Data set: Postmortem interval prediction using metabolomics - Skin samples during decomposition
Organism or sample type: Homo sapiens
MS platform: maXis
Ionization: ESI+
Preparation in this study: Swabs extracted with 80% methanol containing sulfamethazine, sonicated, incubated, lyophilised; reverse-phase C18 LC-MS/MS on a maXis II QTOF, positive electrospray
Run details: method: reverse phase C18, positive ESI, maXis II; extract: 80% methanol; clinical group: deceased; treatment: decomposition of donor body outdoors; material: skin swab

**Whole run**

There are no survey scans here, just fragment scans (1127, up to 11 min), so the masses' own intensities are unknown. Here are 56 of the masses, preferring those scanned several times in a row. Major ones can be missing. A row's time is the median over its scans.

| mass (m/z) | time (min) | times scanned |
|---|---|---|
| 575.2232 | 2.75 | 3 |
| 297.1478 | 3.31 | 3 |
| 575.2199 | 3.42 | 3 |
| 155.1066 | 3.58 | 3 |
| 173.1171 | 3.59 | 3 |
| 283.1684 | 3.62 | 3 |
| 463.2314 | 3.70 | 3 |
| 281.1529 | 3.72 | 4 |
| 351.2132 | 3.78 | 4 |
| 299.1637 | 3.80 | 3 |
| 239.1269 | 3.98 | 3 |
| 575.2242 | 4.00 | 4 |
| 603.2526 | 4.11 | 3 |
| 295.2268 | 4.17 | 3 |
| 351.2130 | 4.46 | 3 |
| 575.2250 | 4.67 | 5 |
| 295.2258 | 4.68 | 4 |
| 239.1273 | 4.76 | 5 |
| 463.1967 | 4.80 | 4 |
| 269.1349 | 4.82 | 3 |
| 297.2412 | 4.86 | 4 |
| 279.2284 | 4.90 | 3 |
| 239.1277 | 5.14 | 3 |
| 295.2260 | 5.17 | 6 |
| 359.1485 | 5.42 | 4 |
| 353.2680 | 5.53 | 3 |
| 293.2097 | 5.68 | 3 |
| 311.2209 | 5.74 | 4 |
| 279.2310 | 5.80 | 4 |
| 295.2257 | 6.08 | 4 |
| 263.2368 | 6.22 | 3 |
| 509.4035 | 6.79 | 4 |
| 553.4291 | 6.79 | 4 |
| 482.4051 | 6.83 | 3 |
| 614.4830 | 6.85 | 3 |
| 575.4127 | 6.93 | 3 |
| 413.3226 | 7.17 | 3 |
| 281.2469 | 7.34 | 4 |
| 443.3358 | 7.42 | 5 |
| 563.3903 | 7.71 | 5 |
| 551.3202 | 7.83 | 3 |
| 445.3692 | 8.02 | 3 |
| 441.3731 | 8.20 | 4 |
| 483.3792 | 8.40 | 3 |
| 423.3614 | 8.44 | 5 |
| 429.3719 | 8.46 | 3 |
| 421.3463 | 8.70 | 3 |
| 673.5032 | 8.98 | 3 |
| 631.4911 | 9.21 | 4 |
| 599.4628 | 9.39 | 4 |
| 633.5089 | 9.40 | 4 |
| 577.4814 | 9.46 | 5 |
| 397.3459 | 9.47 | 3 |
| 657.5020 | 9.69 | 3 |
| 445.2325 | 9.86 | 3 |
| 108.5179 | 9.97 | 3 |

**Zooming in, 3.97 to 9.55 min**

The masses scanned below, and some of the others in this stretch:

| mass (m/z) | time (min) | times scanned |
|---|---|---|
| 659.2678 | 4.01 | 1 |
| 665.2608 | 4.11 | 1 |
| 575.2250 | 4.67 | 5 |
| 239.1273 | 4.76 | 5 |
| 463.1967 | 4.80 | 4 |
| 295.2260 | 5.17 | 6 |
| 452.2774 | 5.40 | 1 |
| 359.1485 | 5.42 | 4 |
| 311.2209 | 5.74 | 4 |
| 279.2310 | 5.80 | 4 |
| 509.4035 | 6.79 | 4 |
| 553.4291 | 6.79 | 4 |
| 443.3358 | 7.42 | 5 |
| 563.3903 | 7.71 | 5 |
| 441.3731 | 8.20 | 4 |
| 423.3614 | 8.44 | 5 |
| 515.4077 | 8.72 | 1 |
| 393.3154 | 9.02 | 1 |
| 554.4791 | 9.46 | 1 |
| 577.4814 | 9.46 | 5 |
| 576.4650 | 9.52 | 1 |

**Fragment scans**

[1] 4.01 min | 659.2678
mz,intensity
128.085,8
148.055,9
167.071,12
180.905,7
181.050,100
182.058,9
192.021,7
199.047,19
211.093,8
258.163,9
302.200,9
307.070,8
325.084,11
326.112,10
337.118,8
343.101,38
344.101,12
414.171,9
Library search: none. No formula scored well.

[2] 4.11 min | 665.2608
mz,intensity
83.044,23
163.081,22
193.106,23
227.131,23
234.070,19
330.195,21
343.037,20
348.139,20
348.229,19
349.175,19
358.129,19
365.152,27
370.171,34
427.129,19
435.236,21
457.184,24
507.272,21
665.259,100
Best ion formula, uncertain: C34H42NaO12+. This ion alone may not settle the call.
Peak assignments: 193.106 = C8H17O5+; 349.175 = C21H26NaO3+; 427.129 = C19H23O11+; 665.259 = C34H42NaO12+ (precursor)

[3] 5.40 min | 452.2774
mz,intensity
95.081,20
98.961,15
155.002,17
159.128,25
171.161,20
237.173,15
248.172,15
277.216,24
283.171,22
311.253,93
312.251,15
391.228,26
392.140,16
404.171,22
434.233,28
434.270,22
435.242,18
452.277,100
Ion formula C21H43NO7P+; adduct and structure open. This scan alone may not settle the call.

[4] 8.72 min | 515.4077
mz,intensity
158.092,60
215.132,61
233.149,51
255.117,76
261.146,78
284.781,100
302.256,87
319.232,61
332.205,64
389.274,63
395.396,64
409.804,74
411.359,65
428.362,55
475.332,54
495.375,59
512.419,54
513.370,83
Best ion formula, uncertain: C31H56NaO4+. This ion alone may not settle the call.

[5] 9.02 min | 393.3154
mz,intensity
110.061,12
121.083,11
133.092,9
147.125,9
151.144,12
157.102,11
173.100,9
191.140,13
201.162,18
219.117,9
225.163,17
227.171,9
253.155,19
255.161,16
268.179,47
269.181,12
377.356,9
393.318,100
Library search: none. No formula scored well. Fragments with one fitting formula: 157.102 C12H13+, 147.125 C5H15N4O+.

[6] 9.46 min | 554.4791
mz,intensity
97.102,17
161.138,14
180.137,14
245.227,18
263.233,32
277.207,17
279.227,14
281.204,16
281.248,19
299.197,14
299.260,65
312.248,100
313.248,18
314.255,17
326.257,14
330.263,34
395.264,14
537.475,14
Best ion formula, uncertain: C33H64NO5+. This scan alone may not settle the call. Much of the strong signal is not assigned to this ion.

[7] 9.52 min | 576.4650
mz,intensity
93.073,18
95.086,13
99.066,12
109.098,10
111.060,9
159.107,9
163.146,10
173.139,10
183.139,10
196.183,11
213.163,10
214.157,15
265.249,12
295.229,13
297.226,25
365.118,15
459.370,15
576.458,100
Best ion formula, uncertain: C33H63NNaO5+. This ion alone may not settle the call.
Peak assignments: 95.086 = C7H11+; 183.139 = C11H19O2+; 265.249 = C16H34NaO+; 295.229 = C18H31O3+; 576.458 = C33H63NNaO5+ (precursor)

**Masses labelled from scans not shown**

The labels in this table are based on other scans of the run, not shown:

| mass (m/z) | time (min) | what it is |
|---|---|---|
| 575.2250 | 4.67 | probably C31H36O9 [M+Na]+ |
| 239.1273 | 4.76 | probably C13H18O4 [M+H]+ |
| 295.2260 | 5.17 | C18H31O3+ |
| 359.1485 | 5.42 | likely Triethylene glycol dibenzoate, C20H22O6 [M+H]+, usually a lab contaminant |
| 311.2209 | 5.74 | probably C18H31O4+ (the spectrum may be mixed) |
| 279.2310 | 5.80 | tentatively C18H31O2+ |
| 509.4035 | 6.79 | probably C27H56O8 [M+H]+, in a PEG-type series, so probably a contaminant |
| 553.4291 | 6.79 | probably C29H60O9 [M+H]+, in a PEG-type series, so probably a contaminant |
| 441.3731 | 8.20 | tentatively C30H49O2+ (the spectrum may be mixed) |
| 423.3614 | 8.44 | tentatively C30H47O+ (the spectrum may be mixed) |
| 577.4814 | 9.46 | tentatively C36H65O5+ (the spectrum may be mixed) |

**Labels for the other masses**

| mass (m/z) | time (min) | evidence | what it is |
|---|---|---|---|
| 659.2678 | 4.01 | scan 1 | unassigned |
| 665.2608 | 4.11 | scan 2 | tentatively C34H42NaO12+ |
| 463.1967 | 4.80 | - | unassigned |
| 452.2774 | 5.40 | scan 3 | probably C21H43NO7P+ |
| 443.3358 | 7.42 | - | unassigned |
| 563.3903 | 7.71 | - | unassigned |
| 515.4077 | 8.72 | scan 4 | tentatively C31H56NaO4+ |
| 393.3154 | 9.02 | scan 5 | unassigned |
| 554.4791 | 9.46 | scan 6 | tentatively C33H64NO5+ (the spectrum may be mixed) |
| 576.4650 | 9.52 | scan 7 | tentatively C33H63NNaO5+ |